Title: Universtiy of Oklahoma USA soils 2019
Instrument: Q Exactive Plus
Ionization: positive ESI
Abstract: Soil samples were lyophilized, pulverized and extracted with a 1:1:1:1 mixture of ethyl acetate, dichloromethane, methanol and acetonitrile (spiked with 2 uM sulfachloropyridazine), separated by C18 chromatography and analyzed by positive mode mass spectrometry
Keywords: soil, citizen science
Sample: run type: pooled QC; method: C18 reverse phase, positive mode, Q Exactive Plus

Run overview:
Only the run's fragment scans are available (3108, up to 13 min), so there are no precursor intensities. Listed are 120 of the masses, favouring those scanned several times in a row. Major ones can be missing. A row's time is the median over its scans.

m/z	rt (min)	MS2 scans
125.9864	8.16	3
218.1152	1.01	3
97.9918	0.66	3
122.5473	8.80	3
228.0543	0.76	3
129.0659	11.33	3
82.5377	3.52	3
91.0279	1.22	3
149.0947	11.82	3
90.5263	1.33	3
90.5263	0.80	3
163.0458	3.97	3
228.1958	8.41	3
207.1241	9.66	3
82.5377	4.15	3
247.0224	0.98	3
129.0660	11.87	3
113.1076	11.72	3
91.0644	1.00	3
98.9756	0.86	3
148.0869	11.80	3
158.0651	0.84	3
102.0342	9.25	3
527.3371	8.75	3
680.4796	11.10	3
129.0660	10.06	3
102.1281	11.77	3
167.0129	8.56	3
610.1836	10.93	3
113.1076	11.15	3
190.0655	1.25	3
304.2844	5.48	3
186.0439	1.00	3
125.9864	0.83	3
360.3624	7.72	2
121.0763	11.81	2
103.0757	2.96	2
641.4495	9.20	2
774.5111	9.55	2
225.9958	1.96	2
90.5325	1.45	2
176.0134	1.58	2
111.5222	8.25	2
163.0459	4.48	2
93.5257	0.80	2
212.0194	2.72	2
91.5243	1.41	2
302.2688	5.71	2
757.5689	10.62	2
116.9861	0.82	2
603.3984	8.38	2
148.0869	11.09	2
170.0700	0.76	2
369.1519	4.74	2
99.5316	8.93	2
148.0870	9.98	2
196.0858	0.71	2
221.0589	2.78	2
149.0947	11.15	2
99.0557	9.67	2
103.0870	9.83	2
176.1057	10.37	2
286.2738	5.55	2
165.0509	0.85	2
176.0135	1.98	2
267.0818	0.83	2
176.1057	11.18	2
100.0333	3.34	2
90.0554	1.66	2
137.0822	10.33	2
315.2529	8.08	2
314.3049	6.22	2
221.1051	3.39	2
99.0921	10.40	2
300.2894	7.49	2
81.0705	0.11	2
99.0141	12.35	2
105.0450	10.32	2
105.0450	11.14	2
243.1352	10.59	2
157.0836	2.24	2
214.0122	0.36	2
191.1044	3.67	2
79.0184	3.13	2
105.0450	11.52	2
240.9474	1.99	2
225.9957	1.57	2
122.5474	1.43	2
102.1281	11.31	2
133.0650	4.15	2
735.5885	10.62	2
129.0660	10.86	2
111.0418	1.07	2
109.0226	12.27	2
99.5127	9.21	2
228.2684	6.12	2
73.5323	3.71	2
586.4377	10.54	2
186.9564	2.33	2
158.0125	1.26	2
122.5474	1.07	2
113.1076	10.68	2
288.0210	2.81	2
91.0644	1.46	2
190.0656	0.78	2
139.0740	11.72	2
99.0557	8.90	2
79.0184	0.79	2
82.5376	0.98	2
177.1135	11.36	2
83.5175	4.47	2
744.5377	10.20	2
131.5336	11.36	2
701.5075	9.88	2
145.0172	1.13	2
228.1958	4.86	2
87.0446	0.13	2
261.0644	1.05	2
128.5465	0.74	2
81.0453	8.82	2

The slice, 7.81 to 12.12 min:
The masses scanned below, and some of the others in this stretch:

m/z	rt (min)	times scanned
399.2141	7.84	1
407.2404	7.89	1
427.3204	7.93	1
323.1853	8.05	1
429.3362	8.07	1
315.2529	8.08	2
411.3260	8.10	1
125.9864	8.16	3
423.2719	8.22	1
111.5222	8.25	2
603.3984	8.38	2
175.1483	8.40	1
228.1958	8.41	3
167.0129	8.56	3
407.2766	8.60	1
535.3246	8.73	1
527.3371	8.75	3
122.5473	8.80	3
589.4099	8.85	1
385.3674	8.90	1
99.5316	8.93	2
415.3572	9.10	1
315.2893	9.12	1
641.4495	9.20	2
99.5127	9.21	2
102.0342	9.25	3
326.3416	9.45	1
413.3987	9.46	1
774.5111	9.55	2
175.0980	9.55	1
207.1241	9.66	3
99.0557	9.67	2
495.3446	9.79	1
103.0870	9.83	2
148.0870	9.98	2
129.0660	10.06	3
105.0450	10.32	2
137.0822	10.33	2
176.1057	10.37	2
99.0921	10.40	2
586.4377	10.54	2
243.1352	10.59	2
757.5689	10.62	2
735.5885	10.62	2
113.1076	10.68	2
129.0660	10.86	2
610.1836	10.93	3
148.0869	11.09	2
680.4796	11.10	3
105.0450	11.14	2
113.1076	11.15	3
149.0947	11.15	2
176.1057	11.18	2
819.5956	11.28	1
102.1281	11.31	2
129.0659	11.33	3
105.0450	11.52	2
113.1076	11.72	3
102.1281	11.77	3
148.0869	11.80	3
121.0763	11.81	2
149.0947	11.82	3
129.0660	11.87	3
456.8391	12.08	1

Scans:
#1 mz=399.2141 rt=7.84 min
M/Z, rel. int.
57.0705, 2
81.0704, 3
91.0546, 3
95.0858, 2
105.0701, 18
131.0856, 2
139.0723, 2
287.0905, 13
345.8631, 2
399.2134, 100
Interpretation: Low-mass fragments fit 131.0856 C10H11+, 105.0701 C8H9+, 95.0858 C7H11+, 91.0546 C7H7+, 81.0704 C6H9+, 57.0705 C4H9+. Possible markers: 91.0546 (benzyl or tropylium).

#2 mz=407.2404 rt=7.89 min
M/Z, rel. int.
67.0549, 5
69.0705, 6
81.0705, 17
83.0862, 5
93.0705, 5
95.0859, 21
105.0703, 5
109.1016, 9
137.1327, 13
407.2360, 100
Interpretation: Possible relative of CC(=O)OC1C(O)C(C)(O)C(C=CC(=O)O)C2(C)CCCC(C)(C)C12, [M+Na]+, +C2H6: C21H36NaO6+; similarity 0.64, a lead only. Formula candidates: C21H36NaO6+, score 0.16. Low-mass fragments fit 137.1327 C10H17+, 109.1016 C8H13+, 105.0703 C8H9+, 95.0859 C7H11+, 93.0705 C7H9+, 83.0862 C6H11+, 81.0705 C6H9+, 69.0705 C5H9+, 67.0549 C5H7+.

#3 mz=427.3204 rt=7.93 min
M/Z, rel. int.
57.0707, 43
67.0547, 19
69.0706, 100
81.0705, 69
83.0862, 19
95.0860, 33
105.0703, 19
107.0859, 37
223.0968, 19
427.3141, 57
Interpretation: Ion formula C28H43O3+; adduct and structure open. Confidence 1.00.
Assigned peaks: 107.0859 = C8H11+; 105.0703 = C8H9+; 95.0860 = C7H11+; 83.0862 = C6H11+; 81.0705 = C6H9+; 69.0706 = C5H9+; 67.0547 = C5H7+; 57.0707 = C4H9+

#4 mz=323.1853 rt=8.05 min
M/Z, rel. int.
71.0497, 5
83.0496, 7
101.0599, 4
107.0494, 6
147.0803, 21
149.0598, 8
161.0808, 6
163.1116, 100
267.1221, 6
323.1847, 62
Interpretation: Best ion formula, uncertain: C18H27O5+. Confidence 0.60.
Assigned peaks: 323.1847 = C18H27O5+ (precursor); 267.1221 = C14H19O5+ loss of C4H8; 163.1116 = C11H15O+; 161.0808 = C7H13O4+; 149.0598 = C9H9O2+; 147.0803 = C10H11O+; 107.0494 = C7H7O+; 101.0599 = C5H9O2+; 83.0496 = C5H7O+; 71.0497 = C4H7O+

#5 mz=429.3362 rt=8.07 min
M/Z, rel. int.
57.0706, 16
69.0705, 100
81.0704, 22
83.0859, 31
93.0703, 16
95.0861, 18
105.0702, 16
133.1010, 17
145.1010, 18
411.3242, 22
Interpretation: [M+H]+, C28H44O3, CC(C)C(C)C=CC(C)C1CCC2C1(C)CCC1C23C=CC2(CC(O)CCC12C)OO3, Ergosterol peroxide [level 2].
Assigned peaks: 145.1010 = C11H13+; 133.1010 = C10H13+; 105.0702 = C8H9+; 95.0861 = C7H11+; 93.0703 = C7H9+; 83.0859 = C6H11+; 81.0704 = C6H9+; 69.0705 = C5H9+; 57.0706 = C4H9+

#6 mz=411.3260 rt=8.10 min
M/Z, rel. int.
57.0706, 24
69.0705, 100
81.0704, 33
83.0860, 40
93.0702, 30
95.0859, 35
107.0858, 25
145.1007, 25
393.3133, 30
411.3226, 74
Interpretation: Appears at about the same time as scan 5, and the two masses fit one molecule, C28H44O3, as [M+H]+ there and [M+H-H2O]+ here. That would make the ion C28H43O2+.
Assigned peaks: 411.3226 = C28H43O2+ (precursor); 145.1007 = C11H13+; 107.0858 = C8H11+; 95.0859 = C7H11+; 93.0702 = C7H9+; 83.0860 = C6H11+; 81.0704 = C6H9+; 69.0705 = C5H9+; 57.0706 = C4H9+

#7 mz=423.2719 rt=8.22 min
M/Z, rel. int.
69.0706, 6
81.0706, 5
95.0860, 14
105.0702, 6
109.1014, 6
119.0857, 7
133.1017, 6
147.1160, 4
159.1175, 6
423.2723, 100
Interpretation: Low-mass fragments fit 159.1175 C12H15+, 133.1017 C10H13+, 119.0857 C9H11+, 109.1014 C8H13+, 105.0702 C8H9+, 95.0860 C7H11+, 81.0706 C6H9+, 69.0706 C5H9+.

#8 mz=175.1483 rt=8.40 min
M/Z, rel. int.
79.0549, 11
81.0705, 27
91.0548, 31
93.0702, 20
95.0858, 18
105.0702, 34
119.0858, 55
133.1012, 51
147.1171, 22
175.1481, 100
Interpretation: Ion formula C13H19+; adduct and structure open. Confidence 1.00.
Assigned peaks: 175.1481 = C13H19+ (precursor); 147.1171 = C11H15+ loss of C2H4; 133.1012 = C10H13+ loss of C3H6; 119.0858 = C9H11+ loss of C4H8; 105.0702 = C8H9+ loss of C5H10; 95.0858 = C7H11+ loss of C6H8; 93.0702 = C7H9+ loss of C6H10; 91.0548 = C7H7+ loss of C6H12; 81.0705 = C6H9+ loss of C7H10; 79.0549 = C6H7+ loss of C7H12
Structure candidates for C13H20O [M+H-H2O]+, most likely first: 2,5,5-trimethyl-1,3,6,7-tetrahydronaphthalen-2-ol, CC1(O)CC=C2C(=CCCC2(C)C)C1 0.12; CC1=CC2=CC(O)CC(C)(C)C2CC1 (in silico) 0.03; something else 0.85

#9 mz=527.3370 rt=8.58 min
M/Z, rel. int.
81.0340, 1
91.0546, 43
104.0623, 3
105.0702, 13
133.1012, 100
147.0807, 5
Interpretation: Best ion formula, uncertain: C32H47O6+. Confidence 0.78.
Assigned peaks: 147.0807 = C10H11O+; 133.1012 = C10H13+; 105.0702 = C8H9+; 91.0546 = C7H7+

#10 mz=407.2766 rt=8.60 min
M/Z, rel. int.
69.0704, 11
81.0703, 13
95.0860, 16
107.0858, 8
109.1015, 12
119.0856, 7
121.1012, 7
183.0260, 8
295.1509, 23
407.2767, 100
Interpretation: Best ion formula, uncertain: C22H40NaO5+. Confidence 0.76.
Assigned peaks: 407.2767 = C22H40NaO5+ (precursor); 295.1509 = C14H24NaO5+; 183.0260 = C6H8NaO5+; 121.1012 = C9H13+; 119.0856 = C9H11+; 109.1015 = C8H13+; 107.0858 = C8H11+; 95.0860 = C7H11+; 81.0703 = C6H9+; 69.0704 = C5H9+

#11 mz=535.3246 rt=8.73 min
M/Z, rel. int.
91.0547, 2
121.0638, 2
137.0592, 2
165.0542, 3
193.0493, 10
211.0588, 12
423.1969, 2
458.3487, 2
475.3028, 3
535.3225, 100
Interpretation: Precursor loses C2H4O2 to 475.3028. Low-mass fragments fit 91.0547 C7H7+. Possible markers: 91.0547 (benzyl or tropylium).

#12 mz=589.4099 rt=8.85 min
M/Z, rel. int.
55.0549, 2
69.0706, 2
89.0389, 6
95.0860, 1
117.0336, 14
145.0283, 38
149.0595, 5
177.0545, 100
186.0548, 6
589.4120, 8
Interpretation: Best ion formula, uncertain: C35H57O7+. Confidence 0.80.
Assigned peaks: 589.4120 = C35H57O7+ (precursor); 177.0545 = C10H9O3+; 149.0595 = C9H9O2+; 145.0283 = C9H5O2+; 117.0336 = C8H5O+; 89.0389 = C7H5+

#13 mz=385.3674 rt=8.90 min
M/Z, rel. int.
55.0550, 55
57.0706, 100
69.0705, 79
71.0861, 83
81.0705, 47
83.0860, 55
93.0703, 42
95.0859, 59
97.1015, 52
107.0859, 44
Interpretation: Ion C24H49O3+, likely [M+H]+ of C24H48O3; structure open. Confidence 0.99. Class: Fatty Acyls.
Assigned peaks: 107.0859 = C8H11+; 97.1015 = C7H13+; 95.0859 = C7H11+; 93.0703 = C7H9+; 83.0860 = C6H11+; 81.0705 = C6H9+; 71.0861 = C5H11+; 69.0705 = C5H9+; 57.0706 = C4H9+; 55.0550 = C4H7+

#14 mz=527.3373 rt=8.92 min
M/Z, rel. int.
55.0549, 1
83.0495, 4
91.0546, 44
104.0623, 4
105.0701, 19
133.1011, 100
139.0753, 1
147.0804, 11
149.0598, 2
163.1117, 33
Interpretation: Best ion formula, uncertain: C32H47O6+. Confidence 0.78.
Assigned peaks: 163.1117 = C11H15O+; 147.0804 = C10H11O+; 133.1011 = C10H13+; 105.0701 = C8H9+; 91.0546 = C7H7+; 83.0495 = C5H7O+

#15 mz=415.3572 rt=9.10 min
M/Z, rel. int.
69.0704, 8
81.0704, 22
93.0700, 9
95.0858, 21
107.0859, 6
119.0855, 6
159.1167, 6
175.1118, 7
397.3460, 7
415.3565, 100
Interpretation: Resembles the [M+H]+ spectrum of ergocalciferol (C=C1CCC(O)CC1=CC=C1CCCC2(C)C1CCC2C(C)C=CC(C)C(C)C, m/z 397.3465); the precursor differs by +H2O. Ion formula C28H47O2+. Reads as water added: a hydrated form, or a less dehydrated ion of the same compound. The formula is firmer than the structure.
Assigned peaks: 415.3565 = C28H47O2+ (precursor); 397.3460 = C28H45O+ loss of H2O; 175.1118 = C12H15O+; 159.1167 = C12H15+; 119.0855 = C9H11+; 107.0859 = C8H11+; 95.0858 = C7H11+; 93.0700 = C7H9+; 81.0704 = C6H9+; 69.0704 = C5H9+

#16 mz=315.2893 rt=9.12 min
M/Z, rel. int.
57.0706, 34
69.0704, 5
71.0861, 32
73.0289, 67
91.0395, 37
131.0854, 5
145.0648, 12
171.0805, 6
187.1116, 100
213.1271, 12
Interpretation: Best ion formula, uncertain: C19H39O3+. This spectrum alone may not be enough to confirm it. Confidence 0.69.
Assigned peaks: 91.0395 = C3H7O3+; 73.0289 = C3H5O2+; 71.0861 = C5H11+; 69.0704 = C5H9+; 57.0706 = C4H9+
Structure candidates for C19H38O3 [M+H]+, most likely first: hexadecyl 3-hydroxypropanoate, CCCCCCCCCCCCCCCCOC(=O)CCO 0.13; hexadecyl 2-hydroxypropanoate, CCCCCCCCCCCCCCCCOC(=O)C(C)O 0.04; something else 0.83

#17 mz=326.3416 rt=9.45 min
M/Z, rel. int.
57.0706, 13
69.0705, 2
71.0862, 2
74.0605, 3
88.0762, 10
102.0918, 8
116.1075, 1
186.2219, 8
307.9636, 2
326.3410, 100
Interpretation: [M+H]+ of C21H43NO; a weak lead is henicosanamide, CCCCCCCCCCCCCCCCCCCCC(N)=O or something close to it. Confidence 0.52.
Assigned peaks: 326.3410 = C21H44NO+ (precursor); 186.2219 = C12H28N+; 116.1075 = C6H14NO+; 102.0918 = C5H12NO+; 88.0762 = C4H10NO+; 74.0605 = C3H8NO+; 71.0862 = C5H11+; 69.0705 = C5H9+; 57.0706 = C4H9+

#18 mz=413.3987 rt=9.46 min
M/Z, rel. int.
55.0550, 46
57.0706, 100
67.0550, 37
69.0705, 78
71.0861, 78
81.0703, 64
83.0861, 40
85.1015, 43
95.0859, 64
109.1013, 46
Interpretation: Ion formula C26H53O3+; adduct and structure open. Another ion of the same compound would help confirm this. Confidence 0.95.
Assigned peaks: 109.1013 = C8H13+; 95.0859 = C7H11+; 85.1015 = C6H13+; 83.0861 = C6H11+; 81.0703 = C6H9+; 71.0861 = C5H11+; 69.0705 = C5H9+; 67.0550 = C5H7+; 57.0706 = C4H9+; 55.0550 = C4H7+

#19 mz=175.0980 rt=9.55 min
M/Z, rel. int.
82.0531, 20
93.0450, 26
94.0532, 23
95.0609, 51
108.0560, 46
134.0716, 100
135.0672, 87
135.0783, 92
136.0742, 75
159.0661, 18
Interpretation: Ion formula C9H11N4+; adduct and structure open. Confidence 0.96.
Assigned peaks: 159.0661 = C8H7N4+ loss of CH4; 136.0742 = C6H8N4+•; 135.0672 = C6H7N4+ loss of C3H4; 134.0716 = C7H8N3+ loss of C2H3N; 108.0560 = C5H6N3+ loss of C4H5N; 95.0609 = C5H7N2+ loss of C4H4N2; 94.0532 = C5H6N2+•; 93.0450 = C5H5N2+ loss of C4H6N2
Structure candidates for C9H10N4 [M+H]+, most likely first: 1,3-dimethyl-5-(prop-2-ynylamino)pyrazole-4-carbonitrile, C#CCNc1c(C#N)c(C)nn1C 0.12; something else 0.88

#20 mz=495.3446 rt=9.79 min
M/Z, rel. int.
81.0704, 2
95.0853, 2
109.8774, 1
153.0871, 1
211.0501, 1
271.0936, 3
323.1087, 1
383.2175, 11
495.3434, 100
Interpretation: Best ion formula, uncertain: C30H48NaO4+.

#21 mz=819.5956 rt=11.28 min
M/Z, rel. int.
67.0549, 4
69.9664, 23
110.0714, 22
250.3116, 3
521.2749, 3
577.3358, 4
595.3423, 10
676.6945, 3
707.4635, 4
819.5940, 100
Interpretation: Low-mass fragments fit 110.0714 C5H8N3+, 67.0549 C5H7+. Possible markers: 110.0714 (histidine immonium).

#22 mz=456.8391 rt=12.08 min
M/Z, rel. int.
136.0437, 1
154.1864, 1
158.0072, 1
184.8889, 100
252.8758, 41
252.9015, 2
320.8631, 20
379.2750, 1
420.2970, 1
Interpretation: Reads as inorganic or metal-containing ion. Confidence 0.80.

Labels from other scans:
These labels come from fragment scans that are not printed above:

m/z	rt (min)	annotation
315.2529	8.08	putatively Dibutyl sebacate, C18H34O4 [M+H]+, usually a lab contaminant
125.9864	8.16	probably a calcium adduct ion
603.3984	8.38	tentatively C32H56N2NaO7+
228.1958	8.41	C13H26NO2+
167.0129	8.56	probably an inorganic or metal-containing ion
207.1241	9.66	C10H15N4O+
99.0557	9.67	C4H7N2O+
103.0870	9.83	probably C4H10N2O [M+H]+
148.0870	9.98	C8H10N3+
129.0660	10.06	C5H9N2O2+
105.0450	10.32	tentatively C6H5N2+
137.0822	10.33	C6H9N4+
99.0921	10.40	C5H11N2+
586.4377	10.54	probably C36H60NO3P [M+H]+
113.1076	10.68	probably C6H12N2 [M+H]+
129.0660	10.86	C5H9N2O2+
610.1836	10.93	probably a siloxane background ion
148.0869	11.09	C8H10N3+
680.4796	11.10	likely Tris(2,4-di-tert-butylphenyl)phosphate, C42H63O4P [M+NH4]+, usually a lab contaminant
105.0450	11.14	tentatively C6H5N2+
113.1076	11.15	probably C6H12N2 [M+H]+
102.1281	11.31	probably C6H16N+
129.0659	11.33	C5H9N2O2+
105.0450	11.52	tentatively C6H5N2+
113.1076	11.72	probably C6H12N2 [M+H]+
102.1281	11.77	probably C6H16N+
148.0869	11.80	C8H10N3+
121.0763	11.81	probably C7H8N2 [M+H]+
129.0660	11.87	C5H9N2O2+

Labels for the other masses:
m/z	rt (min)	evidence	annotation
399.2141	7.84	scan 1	unassigned
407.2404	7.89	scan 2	unassigned
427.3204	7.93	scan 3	C28H43O3+
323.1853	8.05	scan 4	tentatively C18H27O5+
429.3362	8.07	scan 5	putatively Ergosterol peroxide, C28H44O3 [M+H]+
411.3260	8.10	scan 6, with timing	probably [M+H-H2O]+ of the molecule that gives 429.3362 (putatively Ergosterol peroxide)
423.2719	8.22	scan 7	unassigned
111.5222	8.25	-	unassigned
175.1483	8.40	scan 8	C13H19+
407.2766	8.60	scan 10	tentatively C22H40NaO5+
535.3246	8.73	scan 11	unassigned
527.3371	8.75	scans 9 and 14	tentatively C32H47O6+
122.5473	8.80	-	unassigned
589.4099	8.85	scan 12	tentatively C35H57O7+
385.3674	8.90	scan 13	probably C24H48O3 [M+H]+
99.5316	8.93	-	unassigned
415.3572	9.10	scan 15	C28H47O2+
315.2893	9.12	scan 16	tentatively C19H39O3+
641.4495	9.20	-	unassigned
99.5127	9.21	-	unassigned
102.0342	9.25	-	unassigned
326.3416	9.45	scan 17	tentatively henicosanamide or an isomer, C21H43NO [M+H]+, usually a lab contaminant
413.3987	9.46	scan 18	probably C26H53O3+
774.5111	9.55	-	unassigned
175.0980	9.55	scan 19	C9H11N4+
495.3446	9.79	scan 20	tentatively C30H48NaO4+
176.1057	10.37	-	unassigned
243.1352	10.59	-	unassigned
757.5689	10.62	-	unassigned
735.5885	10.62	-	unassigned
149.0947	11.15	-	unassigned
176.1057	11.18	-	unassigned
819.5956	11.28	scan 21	unassigned
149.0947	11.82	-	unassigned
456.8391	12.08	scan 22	probably an inorganic or metal-containing ion

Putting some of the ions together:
- At 8.07 min, 2 masses probably come from one molecule, putatively Ergosterol peroxide (C28H44O3): 429.3362 [M+H]+ and 411.3260 [M+H-H2O]+.